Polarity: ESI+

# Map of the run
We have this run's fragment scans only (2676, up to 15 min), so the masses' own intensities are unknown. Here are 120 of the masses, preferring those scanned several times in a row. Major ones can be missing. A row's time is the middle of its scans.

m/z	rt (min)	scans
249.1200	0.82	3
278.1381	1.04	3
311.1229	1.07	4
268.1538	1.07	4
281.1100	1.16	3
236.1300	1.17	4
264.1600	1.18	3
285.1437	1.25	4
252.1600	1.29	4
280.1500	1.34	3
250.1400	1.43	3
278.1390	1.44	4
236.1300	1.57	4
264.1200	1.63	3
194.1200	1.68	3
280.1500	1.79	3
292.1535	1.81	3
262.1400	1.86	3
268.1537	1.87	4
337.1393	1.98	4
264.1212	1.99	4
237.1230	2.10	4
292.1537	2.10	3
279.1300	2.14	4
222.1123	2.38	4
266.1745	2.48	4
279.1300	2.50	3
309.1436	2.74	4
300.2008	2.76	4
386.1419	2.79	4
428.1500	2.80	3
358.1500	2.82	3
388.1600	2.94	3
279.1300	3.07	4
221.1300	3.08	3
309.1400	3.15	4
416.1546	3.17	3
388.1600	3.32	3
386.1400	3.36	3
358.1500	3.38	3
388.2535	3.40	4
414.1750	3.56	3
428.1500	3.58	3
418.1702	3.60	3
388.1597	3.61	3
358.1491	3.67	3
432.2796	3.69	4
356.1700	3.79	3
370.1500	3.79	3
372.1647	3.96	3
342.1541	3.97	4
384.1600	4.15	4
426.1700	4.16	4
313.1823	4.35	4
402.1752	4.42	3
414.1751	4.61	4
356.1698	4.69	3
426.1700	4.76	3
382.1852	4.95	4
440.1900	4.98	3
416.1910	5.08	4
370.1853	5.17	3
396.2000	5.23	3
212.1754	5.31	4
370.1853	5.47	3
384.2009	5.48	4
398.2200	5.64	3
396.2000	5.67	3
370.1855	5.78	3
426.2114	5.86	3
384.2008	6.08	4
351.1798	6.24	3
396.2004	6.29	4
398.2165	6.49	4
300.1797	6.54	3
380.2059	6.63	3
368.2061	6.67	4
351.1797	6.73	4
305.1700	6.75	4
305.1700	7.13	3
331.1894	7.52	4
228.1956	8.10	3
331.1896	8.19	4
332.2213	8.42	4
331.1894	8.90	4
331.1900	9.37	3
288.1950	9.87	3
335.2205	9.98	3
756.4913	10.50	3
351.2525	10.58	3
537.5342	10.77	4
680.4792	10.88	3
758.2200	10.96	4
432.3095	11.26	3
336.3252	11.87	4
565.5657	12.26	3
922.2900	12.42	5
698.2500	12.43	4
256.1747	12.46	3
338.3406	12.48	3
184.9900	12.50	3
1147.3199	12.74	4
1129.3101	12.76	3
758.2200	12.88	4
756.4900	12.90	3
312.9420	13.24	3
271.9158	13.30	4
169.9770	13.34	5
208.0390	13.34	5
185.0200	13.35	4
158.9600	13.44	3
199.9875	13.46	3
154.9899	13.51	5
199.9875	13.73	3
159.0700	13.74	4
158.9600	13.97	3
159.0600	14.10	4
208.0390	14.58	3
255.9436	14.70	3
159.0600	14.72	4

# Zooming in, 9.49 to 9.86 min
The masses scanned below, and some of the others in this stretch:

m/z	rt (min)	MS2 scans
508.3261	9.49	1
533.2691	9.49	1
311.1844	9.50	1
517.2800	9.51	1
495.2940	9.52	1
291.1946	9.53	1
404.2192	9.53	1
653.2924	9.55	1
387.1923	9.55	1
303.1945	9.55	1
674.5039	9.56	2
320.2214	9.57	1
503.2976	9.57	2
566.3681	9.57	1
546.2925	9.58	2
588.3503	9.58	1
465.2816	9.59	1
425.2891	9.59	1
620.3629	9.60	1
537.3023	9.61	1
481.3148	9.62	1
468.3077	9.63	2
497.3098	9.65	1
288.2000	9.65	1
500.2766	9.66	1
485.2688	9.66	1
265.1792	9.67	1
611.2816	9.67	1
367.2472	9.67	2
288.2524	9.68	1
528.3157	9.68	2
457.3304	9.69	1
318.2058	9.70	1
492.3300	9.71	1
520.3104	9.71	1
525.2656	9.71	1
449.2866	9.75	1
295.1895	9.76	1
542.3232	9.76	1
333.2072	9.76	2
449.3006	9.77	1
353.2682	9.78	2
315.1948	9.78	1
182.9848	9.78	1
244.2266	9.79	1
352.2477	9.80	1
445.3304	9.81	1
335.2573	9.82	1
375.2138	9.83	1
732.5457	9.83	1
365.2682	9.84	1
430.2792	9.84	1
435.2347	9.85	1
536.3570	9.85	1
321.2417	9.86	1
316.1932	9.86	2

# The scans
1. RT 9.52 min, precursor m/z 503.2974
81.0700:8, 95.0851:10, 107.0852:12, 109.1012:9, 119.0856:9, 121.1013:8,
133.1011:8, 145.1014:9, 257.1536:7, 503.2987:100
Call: Ion C27H44NaO7+, likely [M+Na]+ of C27H44O7; structure open. (p = 0.72)

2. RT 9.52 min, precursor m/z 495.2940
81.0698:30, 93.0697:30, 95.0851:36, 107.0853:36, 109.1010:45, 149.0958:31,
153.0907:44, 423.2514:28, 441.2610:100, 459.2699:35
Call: Composition C27H43O8+; not identified further. (p = 0.99)

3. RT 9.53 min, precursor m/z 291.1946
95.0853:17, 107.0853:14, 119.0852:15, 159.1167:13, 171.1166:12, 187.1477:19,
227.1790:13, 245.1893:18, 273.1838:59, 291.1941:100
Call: Fragment formulas: 273.1838 C18H25O2+, 245.1893 C17H25O+, 187.1477 C14H19+. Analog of parthenolide (C=C1C(=O)OC2C1CCC(C)=CCCC1(C)OC21); mass difference +42.0470, +C3H6. That gives C18H26O3 ([M+H]+). The scaffold is a hypothesis.

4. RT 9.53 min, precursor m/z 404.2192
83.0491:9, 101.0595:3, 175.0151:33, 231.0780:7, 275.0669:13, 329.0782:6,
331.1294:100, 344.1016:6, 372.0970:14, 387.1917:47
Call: Reads as metal adduct ion. (p = 0.57)

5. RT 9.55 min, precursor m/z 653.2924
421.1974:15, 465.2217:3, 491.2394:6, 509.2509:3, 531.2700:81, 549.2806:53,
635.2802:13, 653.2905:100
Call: Ion C34H46NaO11+, likely [M+Na]+ of C34H46O11; structure open. (p = 0.94)

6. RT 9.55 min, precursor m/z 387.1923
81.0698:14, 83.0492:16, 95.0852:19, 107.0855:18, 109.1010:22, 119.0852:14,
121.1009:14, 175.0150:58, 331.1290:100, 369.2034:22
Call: Precursor loses C4H8 to 331.1290. Best ion formula, uncertain: C21H32KO4+. A better scan would help confirm this. (p = 0.83)

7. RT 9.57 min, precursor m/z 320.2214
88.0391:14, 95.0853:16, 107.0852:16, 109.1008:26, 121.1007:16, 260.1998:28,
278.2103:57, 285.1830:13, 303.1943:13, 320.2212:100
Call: Composition C19H30NO3+; not identified further. (p = 1.00)

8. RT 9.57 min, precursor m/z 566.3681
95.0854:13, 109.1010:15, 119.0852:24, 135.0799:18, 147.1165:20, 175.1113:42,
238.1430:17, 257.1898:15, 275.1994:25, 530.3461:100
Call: Assigned ions: 530.3461 C31H48NO6+, 275.1994 C18H27O2+, 175.1113 C12H15O+, 147.1165 C11H15+, 135.0799 C9H11O+, 119.0852 C9H11+. Composition C31H52NO8+; not identified further. (p = 0.96)

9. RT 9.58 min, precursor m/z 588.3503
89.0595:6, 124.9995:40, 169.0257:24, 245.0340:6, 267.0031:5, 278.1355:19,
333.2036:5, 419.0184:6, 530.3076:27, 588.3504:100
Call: Composition C31H51NNaO8+; not identified further. This ion alone may not settle the call. (p = 0.94)

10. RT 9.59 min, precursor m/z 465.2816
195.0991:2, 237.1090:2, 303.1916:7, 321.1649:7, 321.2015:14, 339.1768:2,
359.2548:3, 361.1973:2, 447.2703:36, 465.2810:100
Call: Ion C24H42NaO7+, likely [M+Na]+ of C24H42O7; structure open. (p = 0.97)

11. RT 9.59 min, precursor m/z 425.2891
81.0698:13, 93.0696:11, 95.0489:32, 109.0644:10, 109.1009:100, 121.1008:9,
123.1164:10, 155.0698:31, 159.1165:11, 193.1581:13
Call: Peaks explained: 193.1581 C13H21O+, 155.0698 C8H11O3+, 109.1009 C8H13+, 95.0489 C6H7O+, 93.0696 C7H9+, 81.0698 C6H9+. Composition C24H41O6+; not identified further. (p = 1.00)

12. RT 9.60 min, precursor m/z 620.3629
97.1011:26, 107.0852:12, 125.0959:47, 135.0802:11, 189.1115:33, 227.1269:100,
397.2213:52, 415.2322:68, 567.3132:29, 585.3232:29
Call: Fragment formulas: 415.2322 C21H35O8+, 227.1269 C12H19O4+. Best ion formula, uncertain: C30H54NO12+.

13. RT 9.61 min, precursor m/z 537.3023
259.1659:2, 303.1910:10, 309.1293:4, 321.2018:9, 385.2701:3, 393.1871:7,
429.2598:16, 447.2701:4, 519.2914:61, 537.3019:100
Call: Ion C27H46NaO9+, likely [M+Na]+ of C27H46O9; structure open. (p = 0.99)

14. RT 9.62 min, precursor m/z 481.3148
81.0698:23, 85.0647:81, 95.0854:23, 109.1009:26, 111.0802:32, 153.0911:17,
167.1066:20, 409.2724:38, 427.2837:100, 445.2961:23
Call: Comes out with scan 1, and the two masses fit one molecule, C27H44O7, as [M+Na]+ there and [M+H]+ here. That would make the ion C27H45O7+.

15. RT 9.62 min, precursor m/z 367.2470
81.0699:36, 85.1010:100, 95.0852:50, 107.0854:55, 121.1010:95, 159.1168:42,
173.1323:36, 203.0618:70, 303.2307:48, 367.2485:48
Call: Precursor loses CH2O2 + H2O to 303.2307. Ion C21H35O5+, likely [M+H]+ of C21H34O5; structure open. (p = 0.76)

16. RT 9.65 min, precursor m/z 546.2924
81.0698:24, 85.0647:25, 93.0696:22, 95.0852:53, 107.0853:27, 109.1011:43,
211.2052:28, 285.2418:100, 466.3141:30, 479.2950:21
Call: Peaks explained: 285.2418 C17H33O3+, 109.1011 C8H13+, 95.0852 C7H11+. A weak lead: SQMG 14:0, C23H44O11S, [M+NH4]+. (p = 0.50)

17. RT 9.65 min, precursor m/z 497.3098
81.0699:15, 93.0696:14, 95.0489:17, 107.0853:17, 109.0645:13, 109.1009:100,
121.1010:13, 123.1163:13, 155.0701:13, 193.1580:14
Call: Ion C27H45O8+, likely [M+H]+ of C27H44O8; structure open. (p = 0.85)

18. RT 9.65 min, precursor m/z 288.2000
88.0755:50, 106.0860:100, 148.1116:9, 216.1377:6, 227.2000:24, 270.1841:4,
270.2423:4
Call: Small ions: 106.0860 C4H12NO2+, 88.0755 C4H10NO+.

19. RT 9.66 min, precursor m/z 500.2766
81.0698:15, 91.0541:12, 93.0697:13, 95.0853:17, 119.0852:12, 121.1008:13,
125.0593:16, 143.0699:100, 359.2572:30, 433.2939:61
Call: Level 3: LPE 20:5 | C25H42NO7P | [M+H]+.

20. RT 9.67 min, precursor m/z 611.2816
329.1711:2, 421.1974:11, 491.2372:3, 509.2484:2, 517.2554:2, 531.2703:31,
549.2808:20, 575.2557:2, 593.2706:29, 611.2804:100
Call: Fragments: 593.2706 C32H42NaO9+, 549.2808 C31H42NaO7+, 531.2703 C31H40NaO6+, 509.2484 C28H38NaO7+, 421.1974 C24H30NaO5+, 329.1711 C18H26NaO4+. Ion C32H44NaO10+, likely [M+Na]+ of C32H44O10; structure open. (p = 0.99) Likely class: Macrolides and analogues.

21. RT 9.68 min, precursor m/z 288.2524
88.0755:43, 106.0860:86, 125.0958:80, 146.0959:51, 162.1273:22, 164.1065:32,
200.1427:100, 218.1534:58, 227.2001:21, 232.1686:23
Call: Tentatively Lauryl diethanolamide, CCCCCCCCCCCC(=O)N(CCO)CCO or a related isomer (C16H33NO3, [M+H]+).

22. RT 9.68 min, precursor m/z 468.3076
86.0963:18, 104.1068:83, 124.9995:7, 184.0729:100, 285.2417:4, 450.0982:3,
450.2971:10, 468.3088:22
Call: [M+H]+ of LPC 14:0, C22H46NO7P (rule-based lipid annotation).

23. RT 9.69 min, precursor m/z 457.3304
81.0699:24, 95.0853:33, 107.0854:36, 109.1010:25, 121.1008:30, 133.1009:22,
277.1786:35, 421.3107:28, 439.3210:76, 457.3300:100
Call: Composition C29H45O4+; not identified further. (p = 1.00)

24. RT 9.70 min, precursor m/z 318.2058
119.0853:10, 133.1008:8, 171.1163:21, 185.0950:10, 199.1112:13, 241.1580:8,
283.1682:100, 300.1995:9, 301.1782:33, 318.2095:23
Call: Composition C19H28NO3+; not identified further. (p = 1.00)

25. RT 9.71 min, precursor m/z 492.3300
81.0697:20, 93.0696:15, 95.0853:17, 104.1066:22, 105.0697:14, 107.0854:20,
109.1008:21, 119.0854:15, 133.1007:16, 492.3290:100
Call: Best ion formula, uncertain: C28H46NO6+. A better scan would help confirm this. (p = 0.74)

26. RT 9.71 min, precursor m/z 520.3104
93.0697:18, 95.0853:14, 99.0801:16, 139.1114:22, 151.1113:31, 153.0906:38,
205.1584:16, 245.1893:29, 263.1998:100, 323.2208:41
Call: Fragments: 323.2208 C19H31O4+, 263.1998 C17H27O2+, 153.0906 C9H13O2+. Ion C25H46NO10+, likely [M+NH4]+ of C25H42O10; structure open. (p = 0.95)

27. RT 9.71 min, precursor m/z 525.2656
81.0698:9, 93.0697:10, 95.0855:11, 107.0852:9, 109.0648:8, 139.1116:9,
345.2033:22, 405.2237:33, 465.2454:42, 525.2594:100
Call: Elutes with scan 26, and the two masses fit one molecule, C25H42O10, as [M+NH4]+ there and [M+Na]+ here. Without that clue: Precursor loses C2H4O2 to 465.2454, C6H12O6 to 345.2033. Small ions: 139.1116 C9H15O+, 107.0852 C8H11+, 95.0855 C7H11+, 93.0697 C7H9+, 81.0698 C6H9+.

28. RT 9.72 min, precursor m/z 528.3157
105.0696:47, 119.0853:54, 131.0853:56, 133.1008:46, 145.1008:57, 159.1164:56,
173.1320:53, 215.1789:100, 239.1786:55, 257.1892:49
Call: Best ion formula, uncertain: C27H46NO9+. (p = 0.60)

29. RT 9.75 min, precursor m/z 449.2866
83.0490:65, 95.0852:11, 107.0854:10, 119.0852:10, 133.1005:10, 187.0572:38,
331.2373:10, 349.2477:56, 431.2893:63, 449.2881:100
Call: Best ion formula, uncertain: C24H42NaO6+. This ion alone may not settle the call. (p = 0.63)

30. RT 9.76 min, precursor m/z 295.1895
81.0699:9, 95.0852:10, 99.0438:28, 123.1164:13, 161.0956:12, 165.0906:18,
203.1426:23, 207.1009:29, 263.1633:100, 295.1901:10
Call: Peaks explained: 263.1633 C16H23O3+, 207.1009 C12H15O3+. Ion C17H27O4+, likely [M+H]+ of C17H26O4; structure open. (p = 0.92)

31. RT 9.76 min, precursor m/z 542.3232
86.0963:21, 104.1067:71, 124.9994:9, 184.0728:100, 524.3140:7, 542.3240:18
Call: Fragment formulas: 184.0728 C5H15NO4P+, 104.1067 C5H14NO+. Level 3: LPC 20:5 | C28H48NO7P | [M+H]+.

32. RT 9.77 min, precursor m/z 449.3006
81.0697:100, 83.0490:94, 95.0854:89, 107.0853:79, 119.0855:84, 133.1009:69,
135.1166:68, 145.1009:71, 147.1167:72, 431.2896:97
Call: Precursor loses H2O to 431.2896. Best ion formula, uncertain: C25H41N2O5+. (p = 0.84)

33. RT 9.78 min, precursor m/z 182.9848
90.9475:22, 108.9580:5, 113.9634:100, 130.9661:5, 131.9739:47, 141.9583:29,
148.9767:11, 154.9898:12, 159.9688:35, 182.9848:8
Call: Likely iron adduct ion: FeC5H7N2O2+. (p = 0.91)

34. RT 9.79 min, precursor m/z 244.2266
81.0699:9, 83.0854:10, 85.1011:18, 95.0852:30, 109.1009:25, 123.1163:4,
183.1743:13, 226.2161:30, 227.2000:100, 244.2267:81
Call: Precursor loses NH3 to 227.2000, H2O to 226.2161. Tentatively N-lauroylethanolamine, CCCCCCCCCCCC(=O)NCCO or a related isomer (C14H29NO2, [M+H]+). (p = 0.51) Likely class: Organonitrogen compounds.

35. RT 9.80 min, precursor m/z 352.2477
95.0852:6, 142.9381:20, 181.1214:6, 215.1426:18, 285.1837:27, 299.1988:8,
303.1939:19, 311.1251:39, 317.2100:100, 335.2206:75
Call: Ion C20H34NO4+, likely [M+NH4]+ of C20H30O4; structure open. (p = 0.98)

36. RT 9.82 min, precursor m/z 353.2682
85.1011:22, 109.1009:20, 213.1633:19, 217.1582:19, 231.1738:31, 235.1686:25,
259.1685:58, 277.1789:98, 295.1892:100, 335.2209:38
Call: Ion C21H37O4+, likely [M+H]+ of C21H36O4; structure open. A better scan would help confirm this. (p = 0.90)

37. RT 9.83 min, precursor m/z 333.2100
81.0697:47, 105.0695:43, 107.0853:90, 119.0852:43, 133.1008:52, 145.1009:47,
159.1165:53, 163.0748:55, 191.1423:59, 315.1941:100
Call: Small ions: 159.1165 C12H15+, 119.0852 C9H11+, 107.0853 C8H11+, 105.0695 C8H9+, 81.0697 C6H9+.

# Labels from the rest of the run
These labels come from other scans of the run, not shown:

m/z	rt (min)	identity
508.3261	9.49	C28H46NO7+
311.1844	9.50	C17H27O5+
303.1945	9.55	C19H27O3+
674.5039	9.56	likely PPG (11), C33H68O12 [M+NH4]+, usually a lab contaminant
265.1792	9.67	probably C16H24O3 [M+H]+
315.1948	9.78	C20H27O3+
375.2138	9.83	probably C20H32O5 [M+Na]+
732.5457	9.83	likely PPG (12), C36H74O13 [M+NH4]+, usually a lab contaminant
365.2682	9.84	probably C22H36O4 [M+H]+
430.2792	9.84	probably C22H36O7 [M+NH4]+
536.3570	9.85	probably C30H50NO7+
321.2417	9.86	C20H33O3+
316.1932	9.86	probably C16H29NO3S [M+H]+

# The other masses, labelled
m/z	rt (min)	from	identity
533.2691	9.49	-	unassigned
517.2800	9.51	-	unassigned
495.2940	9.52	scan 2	C27H43O8+
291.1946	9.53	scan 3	probably C18H26O3 [M+H]+
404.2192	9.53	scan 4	probably a metal adduct ion
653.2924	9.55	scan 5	probably C34H46O11 [M+Na]+
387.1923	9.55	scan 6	tentatively C21H32KO4+
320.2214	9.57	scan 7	C19H30NO3+
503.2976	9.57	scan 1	probably C27H44O7 [M+Na]+
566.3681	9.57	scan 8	C31H52NO8+
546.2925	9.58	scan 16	tentatively SQMG 14:0, C23H44O11S [M+NH4]+
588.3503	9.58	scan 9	probably C31H51NNaO8+
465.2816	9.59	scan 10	probably C24H42O7 [M+Na]+
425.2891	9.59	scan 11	C24H41O6+
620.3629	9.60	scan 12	tentatively C30H54NO12+
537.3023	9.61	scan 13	probably C27H46O9 [M+Na]+
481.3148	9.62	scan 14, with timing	probably [M+H]+ of the molecule that gives 503.2976 (C27H44O7)
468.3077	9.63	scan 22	LPC 14:0, C22H46NO7P [M+H]+
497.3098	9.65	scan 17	probably C27H44O8 [M+H]+
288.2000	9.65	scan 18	unassigned
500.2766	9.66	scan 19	LPE 20:5, C25H42NO7P [M+H]+
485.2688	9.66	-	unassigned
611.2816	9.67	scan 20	probably C32H44O10 [M+Na]+
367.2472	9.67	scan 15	probably C21H34O5 [M+H]+
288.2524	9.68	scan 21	tentatively Lauryl diethanolamide or an isomer, C16H33NO3 [M+H]+, usually a lab contaminant
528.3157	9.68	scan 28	tentatively C27H46NO9+
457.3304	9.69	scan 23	C29H45O4+
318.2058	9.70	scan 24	C19H28NO3+
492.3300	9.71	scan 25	tentatively C28H46NO6+
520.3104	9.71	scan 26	probably C25H42O10 [M+NH4]+
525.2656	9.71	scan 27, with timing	probably [M+Na]+ of the molecule that gives 520.3104 (C25H42O10)
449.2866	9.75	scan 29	tentatively C24H42NaO6+
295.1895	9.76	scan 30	probably C17H26O4 [M+H]+
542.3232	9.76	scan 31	LPC 20:5, C28H48NO7P [M+H]+
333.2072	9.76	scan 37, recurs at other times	unassigned (perhaps background, or a peak's tail)
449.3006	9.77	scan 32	tentatively C25H41N2O5+
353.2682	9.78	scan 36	probably C21H36O4 [M+H]+
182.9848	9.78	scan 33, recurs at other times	probably an iron adduct ion (perhaps background, or a peak's tail)
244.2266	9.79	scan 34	tentatively N-lauroylethanolamine or an isomer, C14H29NO2 [M+H]+
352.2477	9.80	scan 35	probably C20H30O4 [M+NH4]+
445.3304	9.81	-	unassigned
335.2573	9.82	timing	probably [M+H-H2O]+ of the molecule that gives 353.2682 (C21H36O4)
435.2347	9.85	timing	probably [M+Na]+ of the molecule that gives 430.2792 (C22H36O7)

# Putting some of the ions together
- At 9.57 min, 2 masses probably come from one molecule, C27H44O7: 503.2976 [M+Na]+ and 481.3148 [M+H]+.
- At 9.71 min, 2 masses probably come from one molecule, C25H42O10: 520.3104 [M+NH4]+ and 525.2656 [M+Na]+.
- At 9.78 min, 2 masses probably come from one molecule, C21H36O4: 353.2682 [M+H]+ and 335.2573 [M+H-H2O]+.
- At 9.84 min, 2 masses probably come from one molecule, C22H36O7: 430.2792 [M+NH4]+ and 435.2347 [M+Na]+.